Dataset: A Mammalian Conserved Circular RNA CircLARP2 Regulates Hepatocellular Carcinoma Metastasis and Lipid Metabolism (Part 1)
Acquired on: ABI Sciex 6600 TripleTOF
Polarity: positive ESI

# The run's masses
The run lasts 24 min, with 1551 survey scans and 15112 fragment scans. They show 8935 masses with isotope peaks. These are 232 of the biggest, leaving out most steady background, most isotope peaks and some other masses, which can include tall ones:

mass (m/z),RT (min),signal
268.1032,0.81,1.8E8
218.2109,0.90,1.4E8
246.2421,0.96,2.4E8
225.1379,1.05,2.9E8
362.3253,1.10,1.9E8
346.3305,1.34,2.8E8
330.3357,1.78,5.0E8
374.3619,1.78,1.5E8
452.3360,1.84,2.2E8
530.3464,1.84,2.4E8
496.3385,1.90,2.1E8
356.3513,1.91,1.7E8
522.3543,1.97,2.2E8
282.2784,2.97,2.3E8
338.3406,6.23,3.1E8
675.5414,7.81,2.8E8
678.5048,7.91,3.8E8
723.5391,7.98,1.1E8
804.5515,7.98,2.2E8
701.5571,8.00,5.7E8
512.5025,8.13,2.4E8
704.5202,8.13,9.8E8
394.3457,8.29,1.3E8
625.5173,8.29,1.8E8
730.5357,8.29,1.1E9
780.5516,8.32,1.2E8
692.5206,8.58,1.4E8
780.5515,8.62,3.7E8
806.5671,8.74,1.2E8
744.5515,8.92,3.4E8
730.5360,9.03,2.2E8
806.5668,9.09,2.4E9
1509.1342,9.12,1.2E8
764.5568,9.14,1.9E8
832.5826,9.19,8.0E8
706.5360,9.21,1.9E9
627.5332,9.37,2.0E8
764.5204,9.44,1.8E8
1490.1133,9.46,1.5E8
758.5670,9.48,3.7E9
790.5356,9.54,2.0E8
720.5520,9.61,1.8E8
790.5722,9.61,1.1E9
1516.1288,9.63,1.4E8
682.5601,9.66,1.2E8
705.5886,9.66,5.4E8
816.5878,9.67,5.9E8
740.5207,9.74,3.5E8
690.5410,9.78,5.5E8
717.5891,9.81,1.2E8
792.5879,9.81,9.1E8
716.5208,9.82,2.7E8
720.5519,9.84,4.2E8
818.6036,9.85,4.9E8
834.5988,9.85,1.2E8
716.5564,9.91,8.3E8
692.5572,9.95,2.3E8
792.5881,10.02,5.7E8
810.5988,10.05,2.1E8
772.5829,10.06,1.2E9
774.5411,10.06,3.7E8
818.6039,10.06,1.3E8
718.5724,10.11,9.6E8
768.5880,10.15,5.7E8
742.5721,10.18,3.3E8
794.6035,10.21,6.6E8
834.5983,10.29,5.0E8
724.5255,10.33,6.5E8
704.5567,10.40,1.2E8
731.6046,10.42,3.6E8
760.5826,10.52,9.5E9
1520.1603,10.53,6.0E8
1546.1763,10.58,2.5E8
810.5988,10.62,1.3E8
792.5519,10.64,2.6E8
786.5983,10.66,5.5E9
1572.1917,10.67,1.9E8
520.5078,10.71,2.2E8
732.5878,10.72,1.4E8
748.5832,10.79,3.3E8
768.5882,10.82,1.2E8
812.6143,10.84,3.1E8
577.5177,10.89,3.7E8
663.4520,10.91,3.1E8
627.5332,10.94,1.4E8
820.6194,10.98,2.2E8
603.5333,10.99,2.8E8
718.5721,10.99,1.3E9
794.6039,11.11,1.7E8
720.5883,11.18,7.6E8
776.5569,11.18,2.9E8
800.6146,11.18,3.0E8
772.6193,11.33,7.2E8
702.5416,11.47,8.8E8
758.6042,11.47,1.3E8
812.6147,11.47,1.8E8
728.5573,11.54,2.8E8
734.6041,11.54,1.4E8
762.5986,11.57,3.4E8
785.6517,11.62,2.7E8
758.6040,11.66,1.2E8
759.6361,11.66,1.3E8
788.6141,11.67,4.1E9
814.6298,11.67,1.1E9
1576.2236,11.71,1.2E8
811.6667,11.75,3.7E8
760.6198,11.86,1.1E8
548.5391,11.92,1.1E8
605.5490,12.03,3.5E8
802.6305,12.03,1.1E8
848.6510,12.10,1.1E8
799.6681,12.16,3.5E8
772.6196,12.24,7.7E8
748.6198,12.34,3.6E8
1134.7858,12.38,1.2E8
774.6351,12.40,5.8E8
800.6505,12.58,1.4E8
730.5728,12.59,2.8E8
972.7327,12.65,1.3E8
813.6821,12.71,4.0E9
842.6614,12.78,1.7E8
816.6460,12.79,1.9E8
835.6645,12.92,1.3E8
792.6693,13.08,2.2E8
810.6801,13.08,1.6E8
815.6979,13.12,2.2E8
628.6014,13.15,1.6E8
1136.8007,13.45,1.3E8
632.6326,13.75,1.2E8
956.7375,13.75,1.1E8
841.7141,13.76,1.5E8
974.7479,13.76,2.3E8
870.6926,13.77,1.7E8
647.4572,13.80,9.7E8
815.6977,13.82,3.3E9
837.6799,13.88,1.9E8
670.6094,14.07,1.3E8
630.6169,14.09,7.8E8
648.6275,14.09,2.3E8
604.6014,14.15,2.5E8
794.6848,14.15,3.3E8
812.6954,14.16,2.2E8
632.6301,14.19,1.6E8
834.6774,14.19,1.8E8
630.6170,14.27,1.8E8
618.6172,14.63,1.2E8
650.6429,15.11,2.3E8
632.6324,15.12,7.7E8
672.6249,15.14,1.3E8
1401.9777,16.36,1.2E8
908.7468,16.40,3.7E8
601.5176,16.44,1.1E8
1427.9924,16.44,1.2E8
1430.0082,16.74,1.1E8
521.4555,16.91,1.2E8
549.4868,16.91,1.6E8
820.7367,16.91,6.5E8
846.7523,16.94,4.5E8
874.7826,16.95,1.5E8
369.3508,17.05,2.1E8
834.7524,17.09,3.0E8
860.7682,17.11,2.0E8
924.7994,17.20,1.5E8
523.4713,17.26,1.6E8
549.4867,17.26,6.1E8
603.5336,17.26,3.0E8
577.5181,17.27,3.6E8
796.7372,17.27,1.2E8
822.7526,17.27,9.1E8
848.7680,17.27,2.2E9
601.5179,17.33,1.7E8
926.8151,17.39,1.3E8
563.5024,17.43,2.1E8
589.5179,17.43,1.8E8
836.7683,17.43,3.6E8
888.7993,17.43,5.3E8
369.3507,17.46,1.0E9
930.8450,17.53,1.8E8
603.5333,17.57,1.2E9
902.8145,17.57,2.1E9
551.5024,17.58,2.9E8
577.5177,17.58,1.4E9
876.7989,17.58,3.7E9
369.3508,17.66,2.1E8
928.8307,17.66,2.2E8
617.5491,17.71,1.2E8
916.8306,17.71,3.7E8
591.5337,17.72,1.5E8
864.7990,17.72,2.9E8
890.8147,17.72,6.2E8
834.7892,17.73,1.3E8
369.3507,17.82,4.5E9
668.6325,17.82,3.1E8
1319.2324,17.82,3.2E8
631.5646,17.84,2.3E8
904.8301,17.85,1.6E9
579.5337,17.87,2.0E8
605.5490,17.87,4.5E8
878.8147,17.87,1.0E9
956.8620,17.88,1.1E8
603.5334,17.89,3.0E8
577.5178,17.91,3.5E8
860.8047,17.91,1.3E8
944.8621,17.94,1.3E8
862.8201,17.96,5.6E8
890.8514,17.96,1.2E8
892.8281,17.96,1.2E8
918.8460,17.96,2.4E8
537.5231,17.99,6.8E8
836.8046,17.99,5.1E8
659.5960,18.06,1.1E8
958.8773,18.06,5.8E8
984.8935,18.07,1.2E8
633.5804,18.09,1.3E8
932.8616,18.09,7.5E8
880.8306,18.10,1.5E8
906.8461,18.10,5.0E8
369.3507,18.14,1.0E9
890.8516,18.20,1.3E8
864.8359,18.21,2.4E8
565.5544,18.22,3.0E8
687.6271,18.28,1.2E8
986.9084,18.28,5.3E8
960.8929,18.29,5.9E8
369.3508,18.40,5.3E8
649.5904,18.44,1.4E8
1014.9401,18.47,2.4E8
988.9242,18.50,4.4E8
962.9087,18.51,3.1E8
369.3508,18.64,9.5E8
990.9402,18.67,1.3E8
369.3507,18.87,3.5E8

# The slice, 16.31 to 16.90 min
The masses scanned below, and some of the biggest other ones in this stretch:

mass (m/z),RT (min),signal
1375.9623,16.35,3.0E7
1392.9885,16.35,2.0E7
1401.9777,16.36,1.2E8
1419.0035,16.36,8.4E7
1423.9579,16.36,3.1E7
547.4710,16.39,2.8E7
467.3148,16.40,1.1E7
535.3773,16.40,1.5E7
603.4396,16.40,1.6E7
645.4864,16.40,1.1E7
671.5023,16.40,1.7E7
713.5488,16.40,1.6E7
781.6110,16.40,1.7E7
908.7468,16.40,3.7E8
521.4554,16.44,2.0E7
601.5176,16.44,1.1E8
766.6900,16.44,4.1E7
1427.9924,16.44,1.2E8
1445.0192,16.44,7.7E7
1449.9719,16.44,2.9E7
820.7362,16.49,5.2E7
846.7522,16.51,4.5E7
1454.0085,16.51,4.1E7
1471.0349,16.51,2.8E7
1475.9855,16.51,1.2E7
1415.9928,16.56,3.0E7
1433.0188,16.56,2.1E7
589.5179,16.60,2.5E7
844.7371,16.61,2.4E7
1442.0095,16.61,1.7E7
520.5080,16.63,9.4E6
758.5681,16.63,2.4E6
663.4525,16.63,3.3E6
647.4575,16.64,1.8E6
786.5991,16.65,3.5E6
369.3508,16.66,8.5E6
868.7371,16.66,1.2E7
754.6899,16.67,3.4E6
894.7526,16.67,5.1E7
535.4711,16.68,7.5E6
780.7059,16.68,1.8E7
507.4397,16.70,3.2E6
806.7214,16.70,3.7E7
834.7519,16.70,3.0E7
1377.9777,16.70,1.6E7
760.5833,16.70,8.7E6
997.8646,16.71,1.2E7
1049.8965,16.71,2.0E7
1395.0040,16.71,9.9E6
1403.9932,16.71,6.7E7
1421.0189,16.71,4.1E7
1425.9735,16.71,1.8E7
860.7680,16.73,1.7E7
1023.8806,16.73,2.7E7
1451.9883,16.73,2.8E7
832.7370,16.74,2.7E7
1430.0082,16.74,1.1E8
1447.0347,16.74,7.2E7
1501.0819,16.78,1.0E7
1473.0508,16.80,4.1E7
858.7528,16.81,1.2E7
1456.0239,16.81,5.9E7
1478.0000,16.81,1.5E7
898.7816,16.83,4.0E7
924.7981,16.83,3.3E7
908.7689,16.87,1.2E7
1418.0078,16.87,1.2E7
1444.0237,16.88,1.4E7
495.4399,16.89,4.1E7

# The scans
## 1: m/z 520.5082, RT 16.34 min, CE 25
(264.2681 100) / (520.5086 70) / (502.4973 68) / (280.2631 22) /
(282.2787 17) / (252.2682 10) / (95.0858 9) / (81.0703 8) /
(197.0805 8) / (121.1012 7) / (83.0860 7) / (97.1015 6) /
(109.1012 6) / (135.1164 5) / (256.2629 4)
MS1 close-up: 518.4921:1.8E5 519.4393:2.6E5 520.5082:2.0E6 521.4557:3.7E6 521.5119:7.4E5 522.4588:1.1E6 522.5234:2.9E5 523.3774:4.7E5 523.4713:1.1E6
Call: Fragments are those of a ceramide. Mass fits Cer 18:1;O2/16:0, C34H67NO3, as [M+H-H2O]+. Double-bond positions are not determined.
Peak assignments:
m/z 520.5086 C34H66NO2+ precursor
m/z 502.4973 C34H64NO+ (H2O lost)
m/z 282.2787 C18H36NO+
m/z 280.2631 C18H34NO+
m/z 264.2681 C18H34N+
m/z 256.2629 C16H34NO+
m/z 252.2682 C17H34N+
m/z 135.1164 C10H15+
m/z 121.1012 C9H13+
m/z 109.1012 C8H13+
m/z 97.1015 C7H13+
m/z 95.0858 C7H11+
m/z 83.0860 C6H11+
m/z 81.0703 C6H9+

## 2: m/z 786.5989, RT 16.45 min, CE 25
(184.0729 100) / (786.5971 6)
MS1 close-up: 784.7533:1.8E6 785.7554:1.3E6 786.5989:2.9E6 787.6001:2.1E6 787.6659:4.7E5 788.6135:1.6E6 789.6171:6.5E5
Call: Fragments are those of a phosphatidylcholine. Mass fits PC 36:2, C44H84NO8P, as [M+H]+. Only the total of carbons and double bonds is known.
Peak assignments:
m/z 786.5971 C44H85NO8P+ precursor
m/z 184.0729 C5H15NO4P+

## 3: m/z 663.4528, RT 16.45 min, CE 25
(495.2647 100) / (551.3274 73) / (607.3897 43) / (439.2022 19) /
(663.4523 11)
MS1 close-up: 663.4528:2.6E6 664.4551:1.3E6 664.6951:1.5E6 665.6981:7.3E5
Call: [M+H]+, C42H63O4P, CC(C)(C)c1ccc(OP(=O)(Oc2ccc(C(C)(C)C)cc2C(C)(C)C)Oc2ccc(C(C)(C)C)cc2C(C)(C)C)c(C(C)(C)C)c1, Tris(2,4-di-tert-butylphenyl)phosphate [level 2] Stereochemistry is not determined. Belongs to Organic acids and derivatives / Organic phosphoric acids and derivatives.
Peak assignments:
m/z 663.4523 C42H64O4P+ precursor
m/z 607.3897 C38H56O4P+ (C4H8 lost)
m/z 551.3274 C34H48O4P+ (C8H16 lost)
m/z 495.2647 C30H40O4P+ (C12H24 lost)
m/z 439.2022 C26H32O4P+

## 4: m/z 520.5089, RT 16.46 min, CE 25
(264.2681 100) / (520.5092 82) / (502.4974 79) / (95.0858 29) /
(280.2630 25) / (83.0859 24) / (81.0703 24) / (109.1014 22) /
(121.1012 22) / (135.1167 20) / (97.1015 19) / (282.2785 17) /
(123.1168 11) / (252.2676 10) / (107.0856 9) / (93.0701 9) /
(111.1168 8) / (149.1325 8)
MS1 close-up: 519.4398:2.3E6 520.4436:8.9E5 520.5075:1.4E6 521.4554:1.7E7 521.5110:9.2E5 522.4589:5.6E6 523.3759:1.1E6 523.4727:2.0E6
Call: Ion formula C34H66NO2+; adduct and structure open. Likely class: Sphingolipids.
Peak assignments:
m/z 520.5092 C34H66NO2+ precursor
m/z 502.4974 C34H64NO+ (H2O lost)
m/z 282.2785 C18H36NO+
m/z 280.2630 C18H34NO+
m/z 264.2681 C18H34N+
m/z 149.1325 C11H17+
m/z 135.1167 C10H15+
m/z 123.1168 C9H15+
m/z 121.1012 C9H13+
m/z 111.1168 C8H15+
m/z 109.1014 C8H13+
m/z 107.0856 C8H11+
m/z 97.1015 C7H13+
m/z 95.0858 C7H11+
m/z 93.0701 C7H9+
m/z 83.0859 C6H11+
m/z 81.0703 C6H9+

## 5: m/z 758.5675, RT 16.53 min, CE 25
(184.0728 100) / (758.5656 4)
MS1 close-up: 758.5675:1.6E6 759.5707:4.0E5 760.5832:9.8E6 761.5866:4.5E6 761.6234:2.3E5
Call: phosphatidylcholine; PC 34:2; C42H80NO8P; [M+H]+.
Peak assignments:
m/z 758.5656 C42H81NO8P+ precursor
m/z 184.0728 C5H15NO4P+

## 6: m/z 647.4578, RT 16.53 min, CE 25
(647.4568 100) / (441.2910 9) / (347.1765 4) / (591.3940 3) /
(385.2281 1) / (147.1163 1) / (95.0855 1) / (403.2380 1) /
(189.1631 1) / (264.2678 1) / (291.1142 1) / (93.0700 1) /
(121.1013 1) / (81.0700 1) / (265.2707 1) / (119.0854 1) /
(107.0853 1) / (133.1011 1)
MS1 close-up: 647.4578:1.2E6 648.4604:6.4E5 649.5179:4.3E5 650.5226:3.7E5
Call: C42H64O3P+; most likely C42H63O3P as [M+H]+. No structure assigned. Likely class: Benzene and substituted derivatives.
Ranked candidates for C42H63O3P [M+H]+:
21% Irgafos 168, CC(C)(C)c1ccc(OP(Oc2ccc(C(C)(C)C)cc2C(C)(C)C)Oc2ccc(C(C)(C)C)cc2C(C)(C)C)c(C(C)(C)C)c1
3% tris(3,5-ditert-butylphenyl) phosphite, CC(C)(C)c1cc(OP(Oc2cc(C(C)(C)C)cc(C(C)(C)C)c2)Oc2cc(C(C)(C)C)cc(C(C)(C)C)c2)cc(C(C)(C)C)c1
76% something else
Peak assignments:
m/z 647.4568 C42H64O3P+ precursor
m/z 347.1765 C20H28O3P+
m/z 291.1142 C16H20O3P+
m/z 189.1631 C14H21+
m/z 147.1163 C11H15+
m/z 133.1011 C10H13+
m/z 121.1013 C9H13+
m/z 119.0854 C9H11+
m/z 107.0853 C8H11+
m/z 95.0855 C7H11+
m/z 93.0700 C7H9+
m/z 81.0700 C6H9+

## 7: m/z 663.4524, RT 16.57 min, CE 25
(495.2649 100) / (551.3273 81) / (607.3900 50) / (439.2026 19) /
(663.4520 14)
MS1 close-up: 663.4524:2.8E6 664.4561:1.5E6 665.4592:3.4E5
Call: [M+H]+ of Tris(2,4-di-tert-butylphenyl)phosphate (C42H63O4P); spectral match. CC(C)(C)c1ccc(OP(=O)(Oc2ccc(C(C)(C)C)cc2C(C)(C)C)Oc2ccc(C(C)(C)C)cc2C(C)(C)C)c(C(C)(C)C)c1 A positional isomer or stereoisomer could give the same spectrum. (Organic phosphoric acids and derivatives).
Peak assignments:
m/z 663.4520 C42H64O4P+ precursor
m/z 607.3900 C38H56O4P+ (C4H8 lost)
m/z 551.3273 C34H48O4P+ (C8H16 lost)
m/z 495.2649 C30H40O4P+ (C12H24 lost)
m/z 439.2026 C26H32O4P+

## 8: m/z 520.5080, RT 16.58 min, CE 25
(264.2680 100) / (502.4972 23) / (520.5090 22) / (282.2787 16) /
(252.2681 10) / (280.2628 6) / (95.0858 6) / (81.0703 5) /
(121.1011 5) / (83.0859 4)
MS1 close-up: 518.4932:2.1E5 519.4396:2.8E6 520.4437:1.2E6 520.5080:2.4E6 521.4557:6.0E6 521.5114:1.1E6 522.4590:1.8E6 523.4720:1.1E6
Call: Level 3: Cer 18:1;O2/16:0 | C34H67NO3 | [M+H-H2O]+.
Peak assignments:
m/z 520.5090 C34H66NO2+ precursor
m/z 502.4972 C34H64NO+ (H2O lost)
m/z 282.2787 C18H36NO+
m/z 280.2628 C18H34NO+
m/z 264.2680 C18H34N+
m/z 252.2681 C17H34N+
m/z 121.1011 C9H13+
m/z 95.0858 C7H11+
m/z 83.0859 C6H11+
m/z 81.0703 C6H9+

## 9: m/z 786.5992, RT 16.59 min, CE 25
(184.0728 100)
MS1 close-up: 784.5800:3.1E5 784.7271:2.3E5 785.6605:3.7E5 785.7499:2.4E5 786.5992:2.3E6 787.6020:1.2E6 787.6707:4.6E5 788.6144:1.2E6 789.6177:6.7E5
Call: Ion formula C44H85NO8P+; adduct and structure open. Likely class: Glycerophospholipids.
Peak assignments:
m/z 184.0728 C5H15NO4P+

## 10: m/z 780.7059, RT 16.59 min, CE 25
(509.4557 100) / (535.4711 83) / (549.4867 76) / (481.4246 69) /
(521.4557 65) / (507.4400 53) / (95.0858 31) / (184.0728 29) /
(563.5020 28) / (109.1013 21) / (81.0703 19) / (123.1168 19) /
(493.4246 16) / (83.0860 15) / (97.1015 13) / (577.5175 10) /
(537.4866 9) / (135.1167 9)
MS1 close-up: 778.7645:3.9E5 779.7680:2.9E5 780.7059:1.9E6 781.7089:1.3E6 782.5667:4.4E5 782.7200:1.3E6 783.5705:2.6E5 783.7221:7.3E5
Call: Lipid: TG 45:1 (C48H90O6, [M+NH4]+).
Peak assignments:
m/z 563.5020 C36H67O4+
m/z 549.4867 C35H65O4+
m/z 537.4866 C34H65O4+
m/z 535.4711 C34H63O4+
m/z 521.4557 C33H61O4+
m/z 509.4557 C32H61O4+
m/z 507.4400 C32H59O4+
m/z 493.4246 C31H57O4+
m/z 481.4246 C30H57O4+
m/z 135.1167 C10H15+
m/z 123.1168 C9H15+
m/z 109.1013 C8H13+
m/z 97.1015 C7H13+
m/z 95.0858 C7H11+
m/z 83.0860 C6H11+
m/z 81.0703 C6H9+

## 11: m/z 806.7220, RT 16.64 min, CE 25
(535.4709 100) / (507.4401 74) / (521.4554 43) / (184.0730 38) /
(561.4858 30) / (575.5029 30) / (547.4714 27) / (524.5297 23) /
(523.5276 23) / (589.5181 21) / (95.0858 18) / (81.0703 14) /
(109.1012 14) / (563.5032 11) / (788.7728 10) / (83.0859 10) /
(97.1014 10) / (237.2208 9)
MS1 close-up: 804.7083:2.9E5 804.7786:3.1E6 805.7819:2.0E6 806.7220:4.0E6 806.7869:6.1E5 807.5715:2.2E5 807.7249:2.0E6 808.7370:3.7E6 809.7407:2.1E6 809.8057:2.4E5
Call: Level 3: TG 47:2 | C50H92O6 | [M+NH4]+.
Peak assignments:
m/z 589.5181 C38H69O4+
m/z 575.5029 C37H67O4+
m/z 563.5032 C36H67O4+
m/z 547.4714 C35H63O4+
m/z 535.4709 C34H63O4+
m/z 521.4554 C33H61O4+
m/z 507.4401 C32H59O4+
m/z 237.2208 C16H29O+
m/z 109.1012 C8H13+
m/z 97.1014 C7H13+
m/z 95.0858 C7H11+
m/z 83.0859 C6H11+
m/z 81.0703 C6H9+

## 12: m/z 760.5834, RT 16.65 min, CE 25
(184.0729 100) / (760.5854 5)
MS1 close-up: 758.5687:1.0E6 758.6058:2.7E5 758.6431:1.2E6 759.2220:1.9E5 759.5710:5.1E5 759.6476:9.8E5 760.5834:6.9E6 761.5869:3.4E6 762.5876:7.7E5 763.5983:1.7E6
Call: C42H83NO8P+; most likely C42H82NO8P as [M+H]+. No structure assigned. Likely class: Glycerophospholipids.
Peak assignments:
m/z 760.5854 C42H83NO8P+ precursor
m/z 184.0729 C5H15NO4P+

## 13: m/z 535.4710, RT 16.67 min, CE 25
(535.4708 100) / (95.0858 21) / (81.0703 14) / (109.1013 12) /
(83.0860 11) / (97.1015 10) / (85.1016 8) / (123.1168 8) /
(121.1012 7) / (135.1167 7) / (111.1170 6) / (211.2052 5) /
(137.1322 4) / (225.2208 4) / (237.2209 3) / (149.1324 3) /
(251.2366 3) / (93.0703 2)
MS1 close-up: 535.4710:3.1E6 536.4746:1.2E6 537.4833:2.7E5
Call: Appears at about the same time as scan 10, whose fragments include this mass, so it may be a piece formed before the scan. Going by this scan only: Ion formula C34H63O4+; adduct and structure open. Likely class: Glycerolipids.
Peak assignments:
m/z 535.4708 C34H63O4+ precursor
m/z 251.2366 C17H31O+
m/z 237.2209 C16H29O+
m/z 225.2208 C15H29O+
m/z 211.2052 C14H27O+
m/z 149.1324 C11H17+
m/z 137.1322 C10H17+
m/z 135.1167 C10H15+
m/z 123.1168 C9H15+
m/z 121.1012 C9H13+
m/z 111.1170 C8H15+
m/z 109.1013 C8H13+
m/z 97.1015 C7H13+
m/z 95.0858 C7H11+
m/z 93.0703 C7H9+
m/z 85.1016 C6H13+
m/z 83.0860 C6H11+
m/z 81.0703 C6H9+

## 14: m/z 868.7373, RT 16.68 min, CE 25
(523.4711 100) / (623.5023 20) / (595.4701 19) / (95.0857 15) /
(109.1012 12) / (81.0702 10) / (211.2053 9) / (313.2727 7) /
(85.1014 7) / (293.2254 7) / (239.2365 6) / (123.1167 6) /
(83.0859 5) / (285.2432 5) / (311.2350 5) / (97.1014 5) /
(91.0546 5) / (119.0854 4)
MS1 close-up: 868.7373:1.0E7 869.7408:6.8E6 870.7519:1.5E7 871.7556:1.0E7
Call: Tentative composition C55H98NO6+.
Peak assignments:
m/z 623.5023 C41H67O4+
m/z 523.4711 C33H63O4+
m/z 285.2432 C17H33O3+
m/z 239.2365 C16H31O+
m/z 211.2053 C14H27O+
m/z 123.1167 C9H15+
m/z 119.0854 C9H11+
m/z 109.1012 C8H13+
m/z 97.1014 C7H13+
m/z 95.0857 C7H11+
m/z 91.0546 C7H7+
m/z 85.1014 C6H13+
m/z 83.0859 C6H11+
m/z 81.0702 C6H9+

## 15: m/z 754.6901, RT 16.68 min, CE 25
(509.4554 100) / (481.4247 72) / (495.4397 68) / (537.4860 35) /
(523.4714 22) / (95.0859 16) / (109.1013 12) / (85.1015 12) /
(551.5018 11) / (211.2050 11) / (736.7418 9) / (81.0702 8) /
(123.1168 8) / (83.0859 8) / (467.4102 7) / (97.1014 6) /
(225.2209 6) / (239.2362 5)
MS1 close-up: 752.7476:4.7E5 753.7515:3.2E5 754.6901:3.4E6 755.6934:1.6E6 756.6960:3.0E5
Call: Level 3: TG 43:0 | C46H88O6 | [M+NH4]+.
Peak assignments:
m/z 523.4714 C33H63O4+
m/z 509.4554 C32H61O4+
m/z 495.4397 C31H59O4+
m/z 481.4247 C30H57O4+
m/z 467.4102 C29H55O4+
m/z 239.2362 C16H31O+
m/z 225.2209 C15H29O+
m/z 211.2050 C14H27O+
m/z 123.1168 C9H15+
m/z 109.1013 C8H13+
m/z 97.1014 C7H13+
m/z 95.0859 C7H11+
m/z 85.1015 C6H13+
m/z 83.0859 C6H11+
m/z 81.0702 C6H9+

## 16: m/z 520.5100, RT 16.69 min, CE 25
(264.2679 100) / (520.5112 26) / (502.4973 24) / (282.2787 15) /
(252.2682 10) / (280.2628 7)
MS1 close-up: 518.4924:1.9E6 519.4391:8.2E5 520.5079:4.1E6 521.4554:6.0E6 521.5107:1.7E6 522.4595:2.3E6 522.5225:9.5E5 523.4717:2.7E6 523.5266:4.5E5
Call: ceramide; Cer 18:1;O2/16:0; C34H67NO3; [M+H-H2O]+.
Peak assignments:
m/z 520.5112 C34H66NO2+ precursor
m/z 502.4973 C34H64NO+ (H2O lost)
m/z 282.2787 C18H36NO+
m/z 280.2628 C18H34NO+
m/z 264.2679 C18H34N+
m/z 252.2682 C17H34N+

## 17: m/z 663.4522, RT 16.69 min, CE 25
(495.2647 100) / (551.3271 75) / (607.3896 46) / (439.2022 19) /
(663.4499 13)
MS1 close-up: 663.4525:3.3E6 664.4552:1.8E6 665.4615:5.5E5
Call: [M+H]+ of Tris(2,4-di-tert-butylphenyl)phosphate (C42H63O4P); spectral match. C(C)(C)(C)c1ccc(OP(=O)(Oc2ccc(C(C)(C)C)cc2C(C)(C)C)Oc2ccc(C(C)(C)C)cc2C(C)(C)C)c(C(C)(C)C)c1. Belongs to Organic acids and derivatives > Organic phosphoric acids and derivatives.
Peak assignments:
m/z 663.4499 C42H64O4P+ precursor
m/z 607.3896 C38H56O4P+ (C4H8 lost)
m/z 551.3271 C34H48O4P+ (C8H16 lost)
m/z 495.2647 C30H40O4P+ (C12H24 lost)
m/z 439.2022 C26H32O4P+

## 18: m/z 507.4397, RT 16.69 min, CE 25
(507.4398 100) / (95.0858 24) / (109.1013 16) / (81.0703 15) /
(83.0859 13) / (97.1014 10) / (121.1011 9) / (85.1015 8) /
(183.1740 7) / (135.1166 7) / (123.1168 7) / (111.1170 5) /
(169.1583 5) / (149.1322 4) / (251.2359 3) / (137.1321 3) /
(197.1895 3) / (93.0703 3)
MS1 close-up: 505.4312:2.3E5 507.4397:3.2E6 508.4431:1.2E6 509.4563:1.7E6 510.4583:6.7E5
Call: Elutes with scan 10, whose fragments include this mass, so it may be a piece formed before the scan. From this scan alone: Ion formula C32H59O4+; adduct and structure open. Likely class: Glycerolipids.
Peak assignments:
m/z 507.4398 C32H59O4+ precursor
m/z 197.1895 C13H25O+
m/z 183.1740 C12H23O+
m/z 169.1583 C11H21O+
m/z 149.1322 C11H17+
m/z 137.1321 C10H17+
m/z 135.1166 C10H15+
m/z 123.1168 C9H15+
m/z 121.1011 C9H13+
m/z 111.1170 C8H15+
m/z 109.1013 C8H13+
m/z 97.1014 C7H13+
m/z 95.0858 C7H11+
m/z 93.0703 C7H9+
m/z 85.1015 C6H13+
m/z 83.0859 C6H11+
m/z 81.0703 C6H9+

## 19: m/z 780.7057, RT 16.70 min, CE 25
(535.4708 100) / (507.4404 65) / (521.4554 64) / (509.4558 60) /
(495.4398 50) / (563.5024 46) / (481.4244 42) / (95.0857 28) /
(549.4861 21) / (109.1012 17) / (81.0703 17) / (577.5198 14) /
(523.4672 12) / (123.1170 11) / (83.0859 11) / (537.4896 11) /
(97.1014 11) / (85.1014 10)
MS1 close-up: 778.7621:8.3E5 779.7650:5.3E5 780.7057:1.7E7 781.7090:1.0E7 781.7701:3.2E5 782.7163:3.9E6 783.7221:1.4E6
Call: triacylglycerol; TG 45:1; C48H90O6; [M+NH4]+. Only the total of carbons and double bonds is known.
Peak assignments:
m/z 577.5198 C37H69O4+
m/z 563.5024 C36H67O4+
m/z 537.4896 C34H65O4+
m/z 535.4708 C34H63O4+
m/z 521.4554 C33H61O4+
m/z 509.4558 C32H61O4+
m/z 507.4404 C32H59O4+
m/z 495.4398 C31H59O4+
m/z 481.4244 C30H57O4+
m/z 123.1170 C9H15+
m/z 109.1012 C8H13+
m/z 97.1014 C7H13+
m/z 95.0857 C7H11+
m/z 85.1014 C6H13+
m/z 83.0859 C6H11+
m/z 81.0703 C6H9+

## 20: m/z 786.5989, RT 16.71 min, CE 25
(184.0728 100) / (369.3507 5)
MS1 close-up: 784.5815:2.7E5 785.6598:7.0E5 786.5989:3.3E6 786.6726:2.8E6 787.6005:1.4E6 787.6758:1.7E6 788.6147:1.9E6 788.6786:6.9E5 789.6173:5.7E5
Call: Ion formula C44H85NO8P+; adduct and structure open. Likely class: Glycerophospholipids.
Peak assignments:
m/z 369.3507 C27H45+
m/z 184.0728 C5H15NO4P+

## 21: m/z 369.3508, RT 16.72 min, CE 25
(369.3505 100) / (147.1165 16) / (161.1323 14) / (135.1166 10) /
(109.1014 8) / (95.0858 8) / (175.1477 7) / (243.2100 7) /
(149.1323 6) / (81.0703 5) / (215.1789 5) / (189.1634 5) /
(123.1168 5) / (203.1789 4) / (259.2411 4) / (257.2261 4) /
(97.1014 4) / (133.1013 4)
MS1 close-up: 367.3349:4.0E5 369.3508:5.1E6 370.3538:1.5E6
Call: Ion formula C27H45+; adduct and structure open. Likely class: Steroids and steroid derivatives.
Peak assignments:
m/z 369.3505 C27H45+ precursor
m/z 257.2261 C19H29+ (C8H16 lost)
m/z 243.2100 C18H27+ (C9H18 lost)
m/z 215.1789 C16H23+ (C11H22 lost)
m/z 203.1789 C15H23+ (C12H22 lost)
m/z 189.1634 C14H21+ (C13H24 lost)
m/z 175.1477 C13H19+ (C14H26 lost)
m/z 161.1323 C12H17+
m/z 149.1323 C11H17+
m/z 147.1165 C11H15+
m/z 135.1166 C10H15+
m/z 133.1013 C10H13+
m/z 123.1168 C9H15+
m/z 109.1014 C8H13+
m/z 97.1014 C7H13+
m/z 95.0858 C7H11+
m/z 81.0703 C6H9+

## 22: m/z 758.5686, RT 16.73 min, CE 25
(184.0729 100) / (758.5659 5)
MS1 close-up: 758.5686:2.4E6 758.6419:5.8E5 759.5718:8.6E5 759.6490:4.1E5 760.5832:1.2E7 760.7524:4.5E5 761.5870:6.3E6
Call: Level 3: PC 34:2 | C42H80NO8P | [M+H]+. Sum composition; the individual chains are not resolved.
Peak assignments:
m/z 758.5659 C42H81NO8P+ precursor
m/z 184.0729 C5H15NO4P+

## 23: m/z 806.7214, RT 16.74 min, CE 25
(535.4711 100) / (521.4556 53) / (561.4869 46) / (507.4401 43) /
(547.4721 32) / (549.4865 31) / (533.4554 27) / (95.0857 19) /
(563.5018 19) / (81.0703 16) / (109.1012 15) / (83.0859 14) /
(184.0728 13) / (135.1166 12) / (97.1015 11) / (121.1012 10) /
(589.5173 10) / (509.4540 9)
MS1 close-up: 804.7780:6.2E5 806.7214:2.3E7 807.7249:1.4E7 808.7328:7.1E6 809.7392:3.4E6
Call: Level 3: TG 47:2 | C50H92O6 | [M+NH4]+. Sum composition; the individual chains are not resolved.
Peak assignments:
m/z 561.4869 C36H65O4+
m/z 549.4865 C35H65O4+
m/z 547.4721 C35H63O4+
m/z 535.4711 C34H63O4+
m/z 533.4554 C34H61O4+
m/z 521.4556 C33H61O4+
m/z 507.4401 C32H59O4+
m/z 135.1166 C10H15+
m/z 121.1012 C9H13+
m/z 109.1012 C8H13+
m/z 97.1015 C7H13+
m/z 95.0857 C7H11+
m/z 83.0859 C6H11+
m/z 81.0703 C6H9+

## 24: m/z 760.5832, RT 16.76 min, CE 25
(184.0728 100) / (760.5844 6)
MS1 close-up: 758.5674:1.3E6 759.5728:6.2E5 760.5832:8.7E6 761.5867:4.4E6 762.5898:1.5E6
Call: C42H83NO8P+; most likely C42H82NO8P as [M+H]+. No structure assigned. Likely class: Glycerophospholipids.
Peak assignments:
m/z 760.5844 C42H83NO8P+ precursor
m/z 184.0728 C5H15NO4P+

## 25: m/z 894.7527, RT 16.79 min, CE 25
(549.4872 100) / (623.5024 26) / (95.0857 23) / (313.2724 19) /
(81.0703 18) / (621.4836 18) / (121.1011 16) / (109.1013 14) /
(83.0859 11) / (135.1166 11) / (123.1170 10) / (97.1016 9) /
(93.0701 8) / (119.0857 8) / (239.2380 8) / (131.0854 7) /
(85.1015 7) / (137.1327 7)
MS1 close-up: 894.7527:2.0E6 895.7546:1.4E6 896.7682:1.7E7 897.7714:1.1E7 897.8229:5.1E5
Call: C57H100NO6+; most likely C57H96O6 as [M+NH4]+. No structure assigned. Likely class: Glycerolipids.
Peak assignments:
m/z 623.5024 C41H67O4+
m/z 549.4872 C35H65O4+
m/z 239.2380 C16H31O+
m/z 137.1327 C10H17+
m/z 135.1166 C10H15+
m/z 131.0854 C10H11+
m/z 123.1170 C9H15+
m/z 121.1011 C9H13+
m/z 119.0857 C9H11+
m/z 109.1013 C8H13+
m/z 97.1016 C7H13+
m/z 95.0857 C7H11+
m/z 93.0701 C7H9+
m/z 85.1015 C6H13+
m/z 83.0859 C6H11+
m/z 81.0703 C6H9+

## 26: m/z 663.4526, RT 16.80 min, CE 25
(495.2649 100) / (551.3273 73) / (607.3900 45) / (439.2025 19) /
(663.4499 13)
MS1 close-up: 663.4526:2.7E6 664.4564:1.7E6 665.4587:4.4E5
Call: Level 2: Tris(2,4-di-tert-butylphenyl)phosphate | C42H63O4P | [M+H]+ | CC(C)(C)c1ccc(OP(=O)(Oc2ccc(C(C)(C)C)cc2C(C)(C)C)Oc2ccc(C(C)(C)C)cc2C(C)(C)C)c(C(C)(C)C)c1. Belongs to Organic acids and derivatives / Organic phosphoric acids and derivatives.
Peak assignments:
m/z 663.4499 C42H64O4P+ precursor
m/z 607.3900 C38H56O4P+ (C4H8 lost)
m/z 551.3273 C34H48O4P+ (C8H16 lost)
m/z 495.2649 C30H40O4P+ (C12H24 lost)
m/z 439.2025 C26H32O4P+

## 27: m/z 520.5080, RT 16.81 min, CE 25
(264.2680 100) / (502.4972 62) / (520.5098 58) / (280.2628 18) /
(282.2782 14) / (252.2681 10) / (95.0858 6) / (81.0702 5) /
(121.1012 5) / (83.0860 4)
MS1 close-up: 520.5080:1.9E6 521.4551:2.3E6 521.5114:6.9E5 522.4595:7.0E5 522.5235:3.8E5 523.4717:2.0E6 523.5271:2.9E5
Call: The fragments point to ceramide: Cer 18:1;O2/16:0, C34H67NO3, [M+H-H2O]+. Double-bond positions are not determined.
Peak assignments:
m/z 520.5098 C34H66NO2+ precursor
m/z 502.4972 C34H64NO+ (H2O lost)
m/z 280.2628 C18H34NO+
m/z 264.2680 C18H34N+
m/z 252.2681 C17H34N+
m/z 121.1012 C9H13+
m/z 95.0858 C7H11+
m/z 83.0860 C6H11+
m/z 81.0702 C6H9+

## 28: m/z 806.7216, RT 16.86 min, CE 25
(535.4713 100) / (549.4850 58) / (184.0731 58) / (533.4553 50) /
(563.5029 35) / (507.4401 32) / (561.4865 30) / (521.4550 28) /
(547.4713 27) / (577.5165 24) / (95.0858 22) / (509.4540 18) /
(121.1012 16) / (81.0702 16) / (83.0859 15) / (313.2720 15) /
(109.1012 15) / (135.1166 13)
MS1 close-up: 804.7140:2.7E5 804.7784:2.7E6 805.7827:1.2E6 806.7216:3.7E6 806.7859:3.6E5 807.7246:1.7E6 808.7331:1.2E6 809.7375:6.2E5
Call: Level 3: TG 47:2 | C50H92O6 | [M+NH4]+. Sum composition; the individual chains are not resolved.
Peak assignments:
m/z 563.5029 C36H67O4+
m/z 561.4865 C36H65O4+
m/z 547.4713 C35H63O4+
m/z 535.4713 C34H63O4+
m/z 533.4553 C34H61O4+
m/z 507.4401 C32H59O4+
m/z 135.1166 C10H15+
m/z 121.1012 C9H13+
m/z 109.1012 C8H13+
m/z 95.0858 C7H11+
m/z 83.0859 C6H11+
m/z 81.0702 C6H9+

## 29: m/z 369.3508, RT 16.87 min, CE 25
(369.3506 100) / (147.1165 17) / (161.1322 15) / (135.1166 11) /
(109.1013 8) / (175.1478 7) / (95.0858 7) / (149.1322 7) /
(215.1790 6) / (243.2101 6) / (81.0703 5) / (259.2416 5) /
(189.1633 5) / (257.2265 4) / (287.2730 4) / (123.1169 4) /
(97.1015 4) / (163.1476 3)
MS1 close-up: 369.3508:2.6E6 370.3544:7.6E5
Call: Ion formula C27H45+; adduct and structure open. Likely class: Steroids and steroid derivatives.
Peak assignments:
m/z 369.3506 C27H45+ precursor
m/z 287.2730 C21H35+ (C6H10 lost)
m/z 259.2416 C19H31+ (C8H14 lost)
m/z 257.2265 C19H29+ (C8H16 lost)
m/z 243.2101 C18H27+ (C9H18 lost)
m/z 215.1790 C16H23+ (C11H22 lost)
m/z 189.1633 C14H21+ (C13H24 lost)
m/z 175.1478 C13H19+ (C14H26 lost)
m/z 163.1476 C12H19+
m/z 161.1322 C12H17+
m/z 149.1322 C11H17+
m/z 147.1165 C11H15+
m/z 135.1166 C10H15+
m/z 123.1169 C9H15+
m/z 109.1013 C8H13+
m/z 97.1015 C7H13+
m/z 95.0858 C7H11+
m/z 81.0703 C6H9+

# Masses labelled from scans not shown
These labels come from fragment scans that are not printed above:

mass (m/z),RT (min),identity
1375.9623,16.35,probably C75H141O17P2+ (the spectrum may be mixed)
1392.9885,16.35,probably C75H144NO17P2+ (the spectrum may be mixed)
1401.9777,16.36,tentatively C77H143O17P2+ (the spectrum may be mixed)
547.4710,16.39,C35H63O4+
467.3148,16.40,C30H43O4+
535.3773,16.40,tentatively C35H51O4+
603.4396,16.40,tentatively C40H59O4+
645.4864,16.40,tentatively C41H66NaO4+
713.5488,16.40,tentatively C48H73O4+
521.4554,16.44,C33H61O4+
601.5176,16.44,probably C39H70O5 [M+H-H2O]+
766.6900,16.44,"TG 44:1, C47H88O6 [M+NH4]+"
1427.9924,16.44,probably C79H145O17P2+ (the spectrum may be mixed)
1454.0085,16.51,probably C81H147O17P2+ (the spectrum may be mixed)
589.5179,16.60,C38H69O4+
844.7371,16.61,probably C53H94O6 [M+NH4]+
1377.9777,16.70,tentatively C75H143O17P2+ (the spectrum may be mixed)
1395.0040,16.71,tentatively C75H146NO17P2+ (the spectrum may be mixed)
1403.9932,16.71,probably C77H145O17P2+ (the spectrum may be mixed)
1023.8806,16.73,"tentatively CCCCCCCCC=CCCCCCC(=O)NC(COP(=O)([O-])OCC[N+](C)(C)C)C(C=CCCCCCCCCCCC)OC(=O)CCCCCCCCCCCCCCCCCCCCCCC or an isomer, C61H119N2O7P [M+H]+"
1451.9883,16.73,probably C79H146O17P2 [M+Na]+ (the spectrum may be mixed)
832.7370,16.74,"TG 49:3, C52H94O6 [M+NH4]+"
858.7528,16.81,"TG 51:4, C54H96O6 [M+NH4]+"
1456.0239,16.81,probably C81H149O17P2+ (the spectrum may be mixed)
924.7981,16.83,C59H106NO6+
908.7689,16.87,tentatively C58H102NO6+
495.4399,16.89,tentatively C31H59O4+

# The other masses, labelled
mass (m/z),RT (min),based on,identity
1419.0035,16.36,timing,probably [M+NH4]+ of the molecule that gives 1401.9777 (tentatively C77H142O17P2)
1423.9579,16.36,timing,probably [M+Na]+ of the molecule that gives 1401.9777 (tentatively C77H142O17P2)
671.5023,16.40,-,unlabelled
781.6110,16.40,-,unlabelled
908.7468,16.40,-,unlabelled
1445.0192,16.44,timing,probably [M+NH4]+ of the molecule that gives 1427.9924 (C79H144O17P2)
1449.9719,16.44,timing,probably [M+Na]+ of the molecule that gives 1427.9924 (C79H144O17P2)
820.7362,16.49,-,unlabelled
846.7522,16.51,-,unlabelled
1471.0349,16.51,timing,probably [M+NH4]+ of the molecule that gives 1454.0085 (C81H146O17P2)
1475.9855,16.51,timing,probably [M+Na]+ of the molecule that gives 1454.0085 (C81H146O17P2)
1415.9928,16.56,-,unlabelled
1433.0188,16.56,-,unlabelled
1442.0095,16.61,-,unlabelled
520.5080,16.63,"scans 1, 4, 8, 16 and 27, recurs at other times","Cer 18:1;O2/16:0, C34H67NO3 [M+H-H2O]+ (perhaps background, or a peak's tail)"
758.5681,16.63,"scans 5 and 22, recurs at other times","PC 34:2, C42H80NO8P [M+H]+ (perhaps background, or a peak's tail)"
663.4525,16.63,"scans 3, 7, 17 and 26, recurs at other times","putatively Tris(2,4-di-tert-butylphenyl)phosphate, C42H63O4P [M+H]+, usually a lab contaminant (perhaps background, or a peak's tail)"
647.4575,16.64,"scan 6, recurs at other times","probably C42H63O3P [M+H]+ (perhaps background, or a peak's tail)"
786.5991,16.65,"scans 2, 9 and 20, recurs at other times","PC 36:2, C44H84NO8P [M+H]+ (perhaps background, or a peak's tail)"
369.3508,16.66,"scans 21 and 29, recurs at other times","C27H45+ (perhaps background, or a peak's tail)"
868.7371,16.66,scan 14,tentatively C55H98NO6+
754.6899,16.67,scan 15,"TG 43:0, C46H88O6 [M+NH4]+"
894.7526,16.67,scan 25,probably C57H96O6 [M+NH4]+
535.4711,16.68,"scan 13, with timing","C34H63O4+, probably an in-source fragment of the molecule that gives 806.7214 (TG 47:2)"
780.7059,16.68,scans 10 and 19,"TG 45:1, C48H90O6 [M+NH4]+"
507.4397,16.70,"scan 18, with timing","C32H59O4+, probably an in-source fragment of the molecule that gives 806.7214 (TG 47:2)"
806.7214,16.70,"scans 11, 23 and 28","TG 47:2, C50H92O6 [M+NH4]+"
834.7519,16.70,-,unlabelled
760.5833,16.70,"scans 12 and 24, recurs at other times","probably C42H82NO8P [M+H]+ (perhaps background, or a peak's tail)"
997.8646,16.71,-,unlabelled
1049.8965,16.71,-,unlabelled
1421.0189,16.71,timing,probably [M+NH4]+ of the molecule that gives 1403.9932 (C77H144O17P2)
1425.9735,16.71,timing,probably [M+Na]+ of the molecule that gives 1403.9932 (C77H144O17P2)
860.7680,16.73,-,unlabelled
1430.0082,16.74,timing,probably [M+H]+ of the molecule that gives 1451.9883 (C79H146O17P2)
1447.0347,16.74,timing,probably [M+NH4]+ of the molecule that gives 1451.9883 (C79H146O17P2)
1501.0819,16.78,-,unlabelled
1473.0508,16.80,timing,probably [M+NH4]+ of the molecule that gives 1456.0239 (C81H148O17P2)
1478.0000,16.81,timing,probably [M+Na]+ of the molecule that gives 1456.0239 (C81H148O17P2)
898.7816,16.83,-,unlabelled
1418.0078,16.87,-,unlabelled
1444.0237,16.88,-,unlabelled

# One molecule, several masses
- At 16.36 min, 3 masses probably come from one molecule, C77H142O17P2: 1401.9777 [M+H]+, 1423.9579 [M+Na]+ and 1419.0035 [M+NH4]+.
- At 16.44 min, 3 masses probably come from one molecule, C79H144O17P2: 1427.9924 [M+H]+, 1449.9719 [M+Na]+ and 1445.0192 [M+NH4]+.
- At 16.51 min, 3 masses probably come from one molecule, C81H146O17P2: 1454.0085 [M+H]+, 1475.9855 [M+Na]+ and 1471.0349 [M+NH4]+.
- At 16.70 min, 3 masses probably come from one molecule, TG 47:2 (C50H92O6): 806.7214 [M+NH4]+, 507.4397 fragment and 535.4711 fragment.
- At 16.71 min, 3 masses probably come from one molecule, C77H144O17P2: 1403.9932 [M+H]+, 1425.9735 [M+Na]+ and 1421.0189 [M+NH4]+.
- At 16.73 min, 3 masses probably come from one molecule, C79H146O17P2: 1451.9883 [M+Na]+, 1430.0082 [M+H]+ and 1447.0347 [M+NH4]+.
- At 16.81 min, 3 masses probably come from one molecule, C81H148O17P2: 1456.0239 [M+H]+, 1478.0000 [M+Na]+ and 1473.0508 [M+NH4]+.